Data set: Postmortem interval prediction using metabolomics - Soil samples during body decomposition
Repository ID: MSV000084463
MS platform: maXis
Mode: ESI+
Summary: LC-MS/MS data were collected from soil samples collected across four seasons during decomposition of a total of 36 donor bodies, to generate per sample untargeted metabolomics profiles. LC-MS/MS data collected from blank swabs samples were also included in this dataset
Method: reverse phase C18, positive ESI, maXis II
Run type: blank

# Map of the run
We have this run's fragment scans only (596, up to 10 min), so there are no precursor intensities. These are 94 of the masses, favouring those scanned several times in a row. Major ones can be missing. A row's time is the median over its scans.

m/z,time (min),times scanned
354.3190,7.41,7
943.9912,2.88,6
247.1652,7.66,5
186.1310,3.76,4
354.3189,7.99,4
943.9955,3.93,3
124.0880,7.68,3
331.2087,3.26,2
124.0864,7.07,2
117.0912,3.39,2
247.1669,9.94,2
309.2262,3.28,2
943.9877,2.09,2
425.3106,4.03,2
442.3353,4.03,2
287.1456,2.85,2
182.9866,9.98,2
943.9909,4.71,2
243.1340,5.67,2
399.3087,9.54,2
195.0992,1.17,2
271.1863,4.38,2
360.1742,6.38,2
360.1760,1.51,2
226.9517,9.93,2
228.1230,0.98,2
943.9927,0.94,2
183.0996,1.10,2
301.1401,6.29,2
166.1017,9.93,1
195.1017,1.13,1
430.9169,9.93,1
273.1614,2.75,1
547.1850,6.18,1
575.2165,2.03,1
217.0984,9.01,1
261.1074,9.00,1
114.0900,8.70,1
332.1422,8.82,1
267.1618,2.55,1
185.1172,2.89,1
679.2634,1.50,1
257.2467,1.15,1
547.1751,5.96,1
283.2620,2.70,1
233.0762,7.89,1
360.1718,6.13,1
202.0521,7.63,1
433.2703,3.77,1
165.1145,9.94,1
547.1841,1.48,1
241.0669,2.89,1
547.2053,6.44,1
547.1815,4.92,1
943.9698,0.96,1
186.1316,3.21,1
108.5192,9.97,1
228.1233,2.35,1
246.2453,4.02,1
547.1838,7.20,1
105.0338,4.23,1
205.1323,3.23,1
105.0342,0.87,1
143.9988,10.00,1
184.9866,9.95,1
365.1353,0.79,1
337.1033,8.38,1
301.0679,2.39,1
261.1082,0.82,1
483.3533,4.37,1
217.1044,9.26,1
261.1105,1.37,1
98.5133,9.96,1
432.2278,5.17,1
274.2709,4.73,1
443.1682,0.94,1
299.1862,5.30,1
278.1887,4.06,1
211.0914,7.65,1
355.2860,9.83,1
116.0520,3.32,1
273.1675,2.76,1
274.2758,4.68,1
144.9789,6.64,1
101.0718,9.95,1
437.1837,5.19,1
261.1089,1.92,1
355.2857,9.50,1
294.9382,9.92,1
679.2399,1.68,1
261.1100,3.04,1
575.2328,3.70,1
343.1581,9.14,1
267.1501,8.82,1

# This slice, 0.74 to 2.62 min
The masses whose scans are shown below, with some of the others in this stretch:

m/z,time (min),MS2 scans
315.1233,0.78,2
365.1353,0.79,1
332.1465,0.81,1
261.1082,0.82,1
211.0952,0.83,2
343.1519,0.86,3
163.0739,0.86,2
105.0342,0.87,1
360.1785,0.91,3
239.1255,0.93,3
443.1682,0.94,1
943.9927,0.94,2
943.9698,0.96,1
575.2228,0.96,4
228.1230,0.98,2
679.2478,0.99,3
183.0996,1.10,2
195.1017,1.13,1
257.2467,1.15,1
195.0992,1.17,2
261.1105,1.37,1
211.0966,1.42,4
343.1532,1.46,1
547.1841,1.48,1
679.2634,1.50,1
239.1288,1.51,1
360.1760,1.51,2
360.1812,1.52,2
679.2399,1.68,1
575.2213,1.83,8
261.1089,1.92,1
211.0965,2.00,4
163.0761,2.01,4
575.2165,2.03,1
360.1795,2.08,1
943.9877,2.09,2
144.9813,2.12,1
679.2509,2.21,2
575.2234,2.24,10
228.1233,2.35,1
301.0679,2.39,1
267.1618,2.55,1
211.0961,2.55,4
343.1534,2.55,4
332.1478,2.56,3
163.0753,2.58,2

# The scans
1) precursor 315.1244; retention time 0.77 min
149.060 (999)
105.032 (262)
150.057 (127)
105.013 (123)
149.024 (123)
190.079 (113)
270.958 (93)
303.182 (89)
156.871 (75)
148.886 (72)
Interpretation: Likely Diethylene glycol dibenzoate, O=C(OCCOCCOC(=O)c1ccccc1)c1ccccc1 (C18H18O5, [M+H]+). This scan alone may not settle the call. (p = 0.78).
Structure candidates for C18H18O5 [M+H]+, most likely first: Diethylene glycol dibenzoate, O=C(OCCOCCOC(=O)c1ccccc1)c1ccccc1 (0.78); none of these (0.22)
Peak assignments: 105.032 C7H5O+ benzoyl; 149.024 C8H5O3+; 149.060 C9H9O2+ (piece *CCOC(=O)c1ccccc1)

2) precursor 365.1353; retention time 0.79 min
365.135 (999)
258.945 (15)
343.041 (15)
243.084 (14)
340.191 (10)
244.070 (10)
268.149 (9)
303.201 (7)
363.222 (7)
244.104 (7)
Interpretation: Ion formula probably C20H22NaO5+. This ion alone may not settle the call.

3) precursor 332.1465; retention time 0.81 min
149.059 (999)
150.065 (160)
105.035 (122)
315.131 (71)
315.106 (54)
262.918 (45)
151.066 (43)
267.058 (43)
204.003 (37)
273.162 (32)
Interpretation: Ion formula C18H22NO5+; adduct and structure open. This scan alone may not settle the call. (p = 0.94).
Peak assignments: 149.059 C9H9O2+

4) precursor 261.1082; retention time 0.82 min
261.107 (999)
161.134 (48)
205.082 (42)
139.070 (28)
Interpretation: C13H18NaO4+; most likely C13H18O4 as [M+Na]+. No structure assigned. This ion alone may not settle the call. (p = 0.90).
Peak assignments: 205.082 C10H14NaO3+ (C3H4O lost); 261.107 C13H18NaO4+ (precursor)

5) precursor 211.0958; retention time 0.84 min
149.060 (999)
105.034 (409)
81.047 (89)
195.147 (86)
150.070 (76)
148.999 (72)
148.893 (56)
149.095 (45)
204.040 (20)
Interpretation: Likely 2-(2-Hydroxyethoxy)ethyl benzoate, O=C(OCCOCCO)c1ccccc1 (C11H14O4, [M+H]+). (p = 0.77). Class: Benzene and substituted derivatives. This scan alone may not settle the call.
Structure candidates for C11H14O4 [M+H]+, most likely first: 2-(2-Hydroxyethoxy)ethyl benzoate, O=C(OCCOCCO)c1ccccc1 (0.77); none of these (0.23)
Peak assignments: 105.034 C7H5O+ benzoyl; 149.060 C9H9O2+ (piece *CCOC(=O)c1ccccc1); 149.095 C10H13O+ (CH2O3 lost)

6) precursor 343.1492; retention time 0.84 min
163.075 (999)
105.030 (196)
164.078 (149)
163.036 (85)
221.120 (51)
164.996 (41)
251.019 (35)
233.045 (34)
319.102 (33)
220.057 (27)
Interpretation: Likely Di(propylene glycol) dibenzoate, CC(COCC(C)OC(=O)c1ccccc1)OC(=O)c1ccccc1 (C20H22O5, [M+H]+). This scan alone may not settle the call. (p = 0.75).
Structure candidates for C20H22O5 [M+H]+, most likely first: Di(propylene glycol) dibenzoate, CC(COCC(C)OC(=O)c1ccccc1)OC(=O)c1ccccc1 (0.75); 3-(3-benzoyloxypropoxy)propyl benzoate, O=C(OCCCOCCCOC(=O)c1ccccc1)c1ccccc1 (0.06); 2-(2-benzoyloxypropoxy)propyl benzoate, CC(COC(=O)c1ccccc1)OCC(C)OC(=O)c1ccccc1 (0.05); none of these (0.14)
Peak assignments: 163.075 C10H11O2+ (piece *CC(C)OC(=O)c1ccccc1)

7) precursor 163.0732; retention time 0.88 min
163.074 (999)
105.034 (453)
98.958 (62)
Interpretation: Ion formula probably C10H11O2+. This scan alone may not settle the call. (p = 0.80).
Structure candidates, most likely first: Allyl benzoate, C=CCOC(=O)c1ccccc1 as [M+H]+ (0.27); Benzoylacetone, CC(=O)CC(=O)c1ccccc1 as [M+H]+ (0.08); 3-hydroxypropyl benzoate, O=C(OCCCO)c1ccccc1 as [M+H-H2O]+ (0.04); none of these (0.61)
Peak assignments: 105.034 C7H5O+ (C3H6O lost); 163.074 C10H11O2+ (precursor)

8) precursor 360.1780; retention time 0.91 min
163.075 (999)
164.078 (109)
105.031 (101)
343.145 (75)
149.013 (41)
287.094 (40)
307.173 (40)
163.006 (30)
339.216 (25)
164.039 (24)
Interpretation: Ion formula C20H26NO5+; adduct and structure open. This scan alone may not settle the call. (p = 0.90).
Peak assignments: 163.075 C10H11O2+

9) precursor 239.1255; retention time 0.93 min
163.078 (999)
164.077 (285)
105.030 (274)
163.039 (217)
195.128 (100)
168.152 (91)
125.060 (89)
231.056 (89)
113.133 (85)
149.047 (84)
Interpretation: Ion formula C13H19O4+; adduct and structure open. This scan alone may not settle the call. Much of the strong signal is not assigned to this ion.

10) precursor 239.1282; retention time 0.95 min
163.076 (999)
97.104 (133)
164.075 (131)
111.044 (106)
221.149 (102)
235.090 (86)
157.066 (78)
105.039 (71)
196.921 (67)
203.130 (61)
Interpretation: C13H19O4+; most likely C13H18O4 as [M+H]+. No structure assigned. This scan alone may not settle the call. (p = 0.89).
Peak assignments: 111.044 C6H7O2+; 157.066 C11H9O+; 163.076 C10H11O2+ (C3H8O2 lost)

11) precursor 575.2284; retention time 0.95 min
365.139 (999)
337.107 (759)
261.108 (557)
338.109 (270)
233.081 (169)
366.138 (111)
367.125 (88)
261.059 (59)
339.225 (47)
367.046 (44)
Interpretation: C31H36NaO9+; most likely C31H36O9 as [M+Na]+. No structure assigned. (p = 0.78).
Peak assignments: 261.108 C13H18NaO4+

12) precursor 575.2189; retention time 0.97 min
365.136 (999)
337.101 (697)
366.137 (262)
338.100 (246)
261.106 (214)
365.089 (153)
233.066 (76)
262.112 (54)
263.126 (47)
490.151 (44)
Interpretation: C31H36NaO9+; most likely C31H36O9 as [M+Na]+. No structure assigned. (p = 0.77).
Peak assignments: 233.066 C9H13O7+; 337.101 C18H18NaO5+; 365.089 C17H17O9+

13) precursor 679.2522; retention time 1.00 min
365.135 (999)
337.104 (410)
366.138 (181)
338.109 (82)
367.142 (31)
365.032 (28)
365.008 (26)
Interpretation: Formula candidates: C33H43O15+ 0.14; C28H43N2O17+ 0.08. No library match.

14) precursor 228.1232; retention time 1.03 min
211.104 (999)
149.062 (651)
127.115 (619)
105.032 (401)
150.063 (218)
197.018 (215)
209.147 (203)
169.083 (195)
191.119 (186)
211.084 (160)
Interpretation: Ion formula C11H18NO4+; adduct and structure open. This ion alone may not settle the call. Much of the strong signal is not assigned to this ion.

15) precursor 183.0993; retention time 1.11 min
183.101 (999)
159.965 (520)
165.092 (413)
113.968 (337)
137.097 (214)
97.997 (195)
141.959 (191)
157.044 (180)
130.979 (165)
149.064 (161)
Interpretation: Likely inorganic or metal-containing ion. This scan alone may not settle the call. (p = 0.76)

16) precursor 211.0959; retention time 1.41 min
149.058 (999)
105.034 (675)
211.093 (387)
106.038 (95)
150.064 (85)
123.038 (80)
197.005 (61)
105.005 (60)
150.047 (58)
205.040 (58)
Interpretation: Likely 2-(2-Hydroxyethoxy)ethyl benzoate, O=C(OCCOCCO)c1ccccc1 (C11H14O4, [M+H]+). This scan alone may not settle the call. (p = 0.77).
Structure candidates for C11H14O4 [M+H]+, most likely first: 2-(2-Hydroxyethoxy)ethyl benzoate, O=C(OCCOCCO)c1ccccc1 (0.77); none of these (0.23)
Peak assignments: 105.034 C7H5O+ benzoyl; 149.058 C9H9O2+ (piece *CCOC(=O)c1ccccc1)

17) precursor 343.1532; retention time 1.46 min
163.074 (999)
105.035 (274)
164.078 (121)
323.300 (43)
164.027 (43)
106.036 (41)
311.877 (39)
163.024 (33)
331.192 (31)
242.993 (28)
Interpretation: Tentatively Di(propylene glycol) dibenzoate, CC(COCC(C)OC(=O)c1ccccc1)OC(=O)c1ccccc1 (C20H22O5, [M+H]+). (p = 0.53). Class: Benzene and substituted derivatives. This scan alone may not settle the call.
Structure candidates for C20H22O5 [M+H]+, most likely first: Di(propylene glycol) dibenzoate, CC(COCC(C)OC(=O)c1ccccc1)OC(=O)c1ccccc1 (0.53); 2-(2-benzoyloxypropoxy)propyl benzoate, CC(COC(=O)c1ccccc1)OCC(C)OC(=O)c1ccccc1 (0.18); 3-(3-benzoyloxypropoxy)propyl benzoate, O=C(OCCCOCCCOC(=O)c1ccccc1)c1ccccc1 (0.06); 2-(1-benzoyloxypropan-2-yloxy)propyl benzoate, CC(COC(=O)c1ccccc1)OC(C)COC(=O)c1ccccc1 (0.06); none of these (0.17)
Peak assignments: 105.035 C7H5O+; 163.074 C10H11O2+

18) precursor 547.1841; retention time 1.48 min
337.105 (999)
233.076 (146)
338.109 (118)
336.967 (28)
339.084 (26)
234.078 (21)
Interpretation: Formula candidates: C25H31N4O8S+ 0.10. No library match.

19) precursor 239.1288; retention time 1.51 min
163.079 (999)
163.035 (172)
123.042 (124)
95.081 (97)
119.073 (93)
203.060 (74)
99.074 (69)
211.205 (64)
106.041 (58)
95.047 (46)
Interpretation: Ion formula C13H19O4+; adduct and structure open. This scan alone may not settle the call. Much of the strong signal is not assigned to this ion.

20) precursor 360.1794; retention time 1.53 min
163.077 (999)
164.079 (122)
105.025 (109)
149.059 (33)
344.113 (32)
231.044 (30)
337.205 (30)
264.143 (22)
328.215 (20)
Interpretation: Likely Di(propylene glycol) dibenzoate, CC(COCC(C)OC(=O)c1ccccc1)OC(=O)c1ccccc1 or a close isomer (C20H22O5, [M+NH4]+). (p = 0.77). Class: Benzene and substituted derivatives.
Structure candidates for C20H22O5 [M+NH4]+, most likely first: Di(propylene glycol) dibenzoate, CC(COCC(C)OC(=O)c1ccccc1)OC(=O)c1ccccc1 (0.45); 2-(2-benzoyloxypropoxy)propyl benzoate, CC(COC(=O)c1ccccc1)OCC(C)OC(=O)c1ccccc1 (0.19); 2-(1-benzoyloxypropan-2-yloxy)propyl benzoate, CC(COC(=O)c1ccccc1)OC(C)COC(=O)c1ccccc1 (0.09); 3-(3-benzoyloxypropoxy)propyl benzoate, O=C(OCCCOCCCOC(=O)c1ccccc1)c1ccccc1 (0.06); none of these (0.21)
Peak assignments: 163.077 C10H11O2+

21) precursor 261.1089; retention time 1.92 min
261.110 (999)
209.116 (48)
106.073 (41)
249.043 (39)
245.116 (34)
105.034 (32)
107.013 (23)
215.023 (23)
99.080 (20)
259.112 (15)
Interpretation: Ion formula C13H18NaO4+; adduct and structure open. This ion alone may not settle the call.

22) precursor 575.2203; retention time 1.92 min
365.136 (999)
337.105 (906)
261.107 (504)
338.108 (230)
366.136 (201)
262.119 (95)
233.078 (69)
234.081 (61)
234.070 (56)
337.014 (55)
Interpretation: C31H36NaO9+; most likely C31H36O9 as [M+Na]+. No structure assigned. (p = 0.77).
Peak assignments: 233.078 C11H14NaO4+; 261.107 C13H18NaO4+

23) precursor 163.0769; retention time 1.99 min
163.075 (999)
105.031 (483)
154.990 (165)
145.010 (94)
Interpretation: Ion formula C10H11O2+; adduct and structure open. This scan alone may not settle the call.

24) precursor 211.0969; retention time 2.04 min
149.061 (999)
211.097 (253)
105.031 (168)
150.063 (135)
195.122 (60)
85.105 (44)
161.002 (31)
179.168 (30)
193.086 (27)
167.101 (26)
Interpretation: Likely 2-(2-Hydroxyethoxy)ethyl benzoate, O=C(OCCOCCO)c1ccccc1 (C11H14O4, [M+H]+). (p = 0.75). Class: Benzene and substituted derivatives. This scan alone may not settle the call.
Structure candidates for C11H14O4 [M+H]+, most likely first: 2-(2-Hydroxyethoxy)ethyl benzoate, O=C(OCCOCCO)c1ccccc1 (0.75); none of these (0.25)
Peak assignments: 149.061 C9H9O2+ (piece *CCOC(=O)c1ccccc1); 211.097 C11H15O4+ (precursor)

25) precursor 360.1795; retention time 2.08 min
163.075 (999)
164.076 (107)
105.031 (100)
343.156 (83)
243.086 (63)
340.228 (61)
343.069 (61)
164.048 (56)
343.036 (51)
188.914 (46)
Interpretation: Likely Di(propylene glycol) dibenzoate, CC(COCC(C)OC(=O)c1ccccc1)OC(=O)c1ccccc1 or a close isomer (C20H22O5, [M+NH4]+). This scan alone may not settle the call. (p = 0.79).
Structure candidates for C20H22O5 [M+NH4]+, most likely first: Di(propylene glycol) dibenzoate, CC(COCC(C)OC(=O)c1ccccc1)OC(=O)c1ccccc1 (0.46); 2-(2-benzoyloxypropoxy)propyl benzoate, CC(COC(=O)c1ccccc1)OCC(C)OC(=O)c1ccccc1 (0.19); 2-(1-benzoyloxypropan-2-yloxy)propyl benzoate, CC(COC(=O)c1ccccc1)OC(C)COC(=O)c1ccccc1 (0.09); 3-(3-benzoyloxypropoxy)propyl benzoate, O=C(OCCCOCCCOC(=O)c1ccccc1)c1ccccc1 (0.08); none of these (0.18)
Peak assignments: 163.075 C10H11O2+; 343.156 C20H23O5+ (NH3 lost)

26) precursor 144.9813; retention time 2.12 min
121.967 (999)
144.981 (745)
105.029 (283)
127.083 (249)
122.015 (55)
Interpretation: Ion formula C5H2N2NaS+; adduct and structure open. This scan alone may not settle the call. Much of the strong signal is not assigned to this ion.

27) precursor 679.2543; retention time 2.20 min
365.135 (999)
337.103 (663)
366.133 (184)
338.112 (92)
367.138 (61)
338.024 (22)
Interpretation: Formula candidates: C33H43O15+ 0.33. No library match.

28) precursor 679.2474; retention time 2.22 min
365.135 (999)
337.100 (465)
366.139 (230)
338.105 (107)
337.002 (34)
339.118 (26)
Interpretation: Formula candidates: C29H43O18+ 0.12. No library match.

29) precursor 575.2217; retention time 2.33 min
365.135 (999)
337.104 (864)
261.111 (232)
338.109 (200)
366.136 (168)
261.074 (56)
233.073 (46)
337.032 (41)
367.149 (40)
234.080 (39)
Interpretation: C31H36NaO9+; most likely C31H36O9 as [M+Na]+. No structure assigned. (p = 0.78)

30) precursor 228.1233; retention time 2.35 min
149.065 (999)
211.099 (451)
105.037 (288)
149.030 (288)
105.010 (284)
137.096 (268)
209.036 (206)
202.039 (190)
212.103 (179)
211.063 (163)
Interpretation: Ion formula probably C11H18NO4+. This ion alone may not settle the call. Much of the strong signal is not assigned to this ion.

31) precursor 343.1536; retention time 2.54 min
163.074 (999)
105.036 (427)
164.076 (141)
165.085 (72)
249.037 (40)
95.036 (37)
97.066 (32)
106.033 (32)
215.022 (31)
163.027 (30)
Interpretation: Likely Di(propylene glycol) dibenzoate, CC(COCC(C)OC(=O)c1ccccc1)OC(=O)c1ccccc1 or a close isomer (C20H22O5, [M+H]+). This scan alone may not settle the call. (p = 0.70).
Structure candidates for C20H22O5 [M+H]+, most likely first: Di(propylene glycol) dibenzoate, CC(COCC(C)OC(=O)c1ccccc1)OC(=O)c1ccccc1 (0.42); 2-(2-benzoyloxypropoxy)propyl benzoate, CC(COC(=O)c1ccccc1)OCC(C)OC(=O)c1ccccc1 (0.07); 3-(3-benzoyloxypropoxy)propyl benzoate, O=C(OCCCOCCCOC(=O)c1ccccc1)c1ccccc1 (0.05); none of these (0.46)
Peak assignments: 163.074 C10H11O2+

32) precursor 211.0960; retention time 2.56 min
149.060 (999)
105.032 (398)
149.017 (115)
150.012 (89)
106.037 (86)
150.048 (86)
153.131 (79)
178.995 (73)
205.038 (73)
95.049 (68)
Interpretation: C11H15O4+; most likely C11H14O4 as [M+H]+. No structure assigned. (p = 0.73).
Structure candidates for C11H14O4 [M+H]+, most likely first: 2-(2-Hydroxyethoxy)ethyl benzoate, O=C(OCCOCCO)c1ccccc1 (0.46); 2-(methoxymethoxy)ethyl benzoate, COCOCCOC(=O)c1ccccc1 (0.13); none of these (0.41)
Peak assignments: 95.049 C6H7O+; 105.032 C7H5O+; 149.060 C9H9O2+ (C2H6O2 lost)

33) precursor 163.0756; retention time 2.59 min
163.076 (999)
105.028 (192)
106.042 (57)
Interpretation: Ion formula probably C10H11O2+. This scan alone may not settle the call.

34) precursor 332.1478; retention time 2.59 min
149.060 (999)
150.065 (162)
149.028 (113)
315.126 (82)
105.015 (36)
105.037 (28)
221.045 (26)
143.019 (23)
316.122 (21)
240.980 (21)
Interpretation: C18H22NO5+; most likely C18H18O5 as [M+NH4]+. No structure assigned. This scan alone may not settle the call. (p = 0.71).
Structure candidates for C18H18O5 [M+NH4]+, most likely first: Diethylene glycol dibenzoate, O=C(OCCOCCOC(=O)c1ccccc1)c1ccccc1 (0.32); none of these (0.68)
Peak assignments: 149.060 C9H9O2+; 315.126 C18H19O5+ (NH3 lost)

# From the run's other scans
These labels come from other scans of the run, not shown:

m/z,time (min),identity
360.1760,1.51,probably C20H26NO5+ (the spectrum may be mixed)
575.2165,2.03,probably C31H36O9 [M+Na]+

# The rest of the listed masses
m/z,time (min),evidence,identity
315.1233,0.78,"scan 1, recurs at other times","likely Diethylene glycol dibenzoate, C18H18O5 [M+H]+, usually a lab contaminant (perhaps background, or a peak's tail)"
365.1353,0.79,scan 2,tentatively C20H22NaO5+
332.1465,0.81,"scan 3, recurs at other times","probably C18H22NO5+ (perhaps background, or a peak's tail)"
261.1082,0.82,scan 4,probably C13H18O4 [M+Na]+
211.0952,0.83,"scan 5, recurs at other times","likely 2-(2-Hydroxyethoxy)ethyl benzoate, C11H14O4 [M+H]+, usually a lab contaminant (perhaps background, or a peak's tail)"
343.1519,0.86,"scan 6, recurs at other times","likely Di(propylene glycol) dibenzoate, C20H22O5 [M+H]+, usually a lab contaminant (perhaps background, or a peak's tail)"
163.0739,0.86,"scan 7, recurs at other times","tentatively C10H11O2+ (perhaps background, or a peak's tail)"
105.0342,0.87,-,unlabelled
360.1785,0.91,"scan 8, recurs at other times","probably C20H26NO5+ (perhaps background, or a peak's tail)"
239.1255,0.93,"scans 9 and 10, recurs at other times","probably C13H18O4 [M+H]+ (perhaps background, or a peak's tail)"
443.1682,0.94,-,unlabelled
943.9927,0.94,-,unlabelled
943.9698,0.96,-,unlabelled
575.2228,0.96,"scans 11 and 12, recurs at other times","probably C31H36O9 [M+Na]+ (perhaps background, or a peak's tail)"
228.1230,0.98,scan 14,probably C11H18NO4+ (the spectrum may be mixed)
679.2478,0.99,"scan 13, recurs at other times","unlabelled (perhaps background, or a peak's tail)"
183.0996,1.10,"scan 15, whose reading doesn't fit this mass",unlabelled
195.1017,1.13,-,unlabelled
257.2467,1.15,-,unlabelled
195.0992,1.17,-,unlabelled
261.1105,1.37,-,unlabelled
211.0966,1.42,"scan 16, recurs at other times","likely 2-(2-Hydroxyethoxy)ethyl benzoate, C11H14O4 [M+H]+, usually a lab contaminant (perhaps background, or a peak's tail)"
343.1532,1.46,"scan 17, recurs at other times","tentatively Di(propylene glycol) dibenzoate, C20H22O5 [M+H]+, usually a lab contaminant (perhaps background, or a peak's tail)"
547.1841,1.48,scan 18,unlabelled
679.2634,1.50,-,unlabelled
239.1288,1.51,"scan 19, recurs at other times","probably C13H19O4+ (the spectrum may be mixed) (perhaps background, or a peak's tail)"
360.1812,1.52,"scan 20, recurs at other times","likely Di(propylene glycol) dibenzoate or an isomer, C20H22O5 [M+NH4]+, usually a lab contaminant (perhaps background, or a peak's tail)"
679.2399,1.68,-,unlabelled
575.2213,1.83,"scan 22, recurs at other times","probably C31H36O9 [M+Na]+ (perhaps background, or a peak's tail)"
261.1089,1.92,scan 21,probably C13H18NaO4+
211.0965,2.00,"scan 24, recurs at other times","likely 2-(2-Hydroxyethoxy)ethyl benzoate, C11H14O4 [M+H]+, usually a lab contaminant (perhaps background, or a peak's tail)"
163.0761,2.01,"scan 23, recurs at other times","probably C10H11O2+ (perhaps background, or a peak's tail)"
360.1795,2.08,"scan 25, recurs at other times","likely Di(propylene glycol) dibenzoate or an isomer, C20H22O5 [M+NH4]+, usually a lab contaminant (perhaps background, or a peak's tail)"
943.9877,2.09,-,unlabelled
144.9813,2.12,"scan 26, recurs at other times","probably C5H2N2NaS+ (the spectrum may be mixed) (perhaps background, or a peak's tail)"
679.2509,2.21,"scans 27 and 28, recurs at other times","unlabelled (perhaps background, or a peak's tail)"
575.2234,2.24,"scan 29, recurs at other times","probably C31H36O9 [M+Na]+ (perhaps background, or a peak's tail)"
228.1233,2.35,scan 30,tentatively C11H18NO4+ (the spectrum may be mixed)
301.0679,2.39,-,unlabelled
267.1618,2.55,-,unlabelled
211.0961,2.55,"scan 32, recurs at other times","probably C11H14O4 [M+H]+ (perhaps background, or a peak's tail)"
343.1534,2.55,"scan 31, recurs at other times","likely Di(propylene glycol) dibenzoate or an isomer, C20H22O5 [M+H]+, usually a lab contaminant (perhaps background, or a peak's tail)"
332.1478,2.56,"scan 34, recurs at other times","probably C18H18O5 [M+NH4]+ (perhaps background, or a peak's tail)"
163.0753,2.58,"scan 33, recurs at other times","tentatively C10H11O2+ (perhaps background, or a peak's tail)"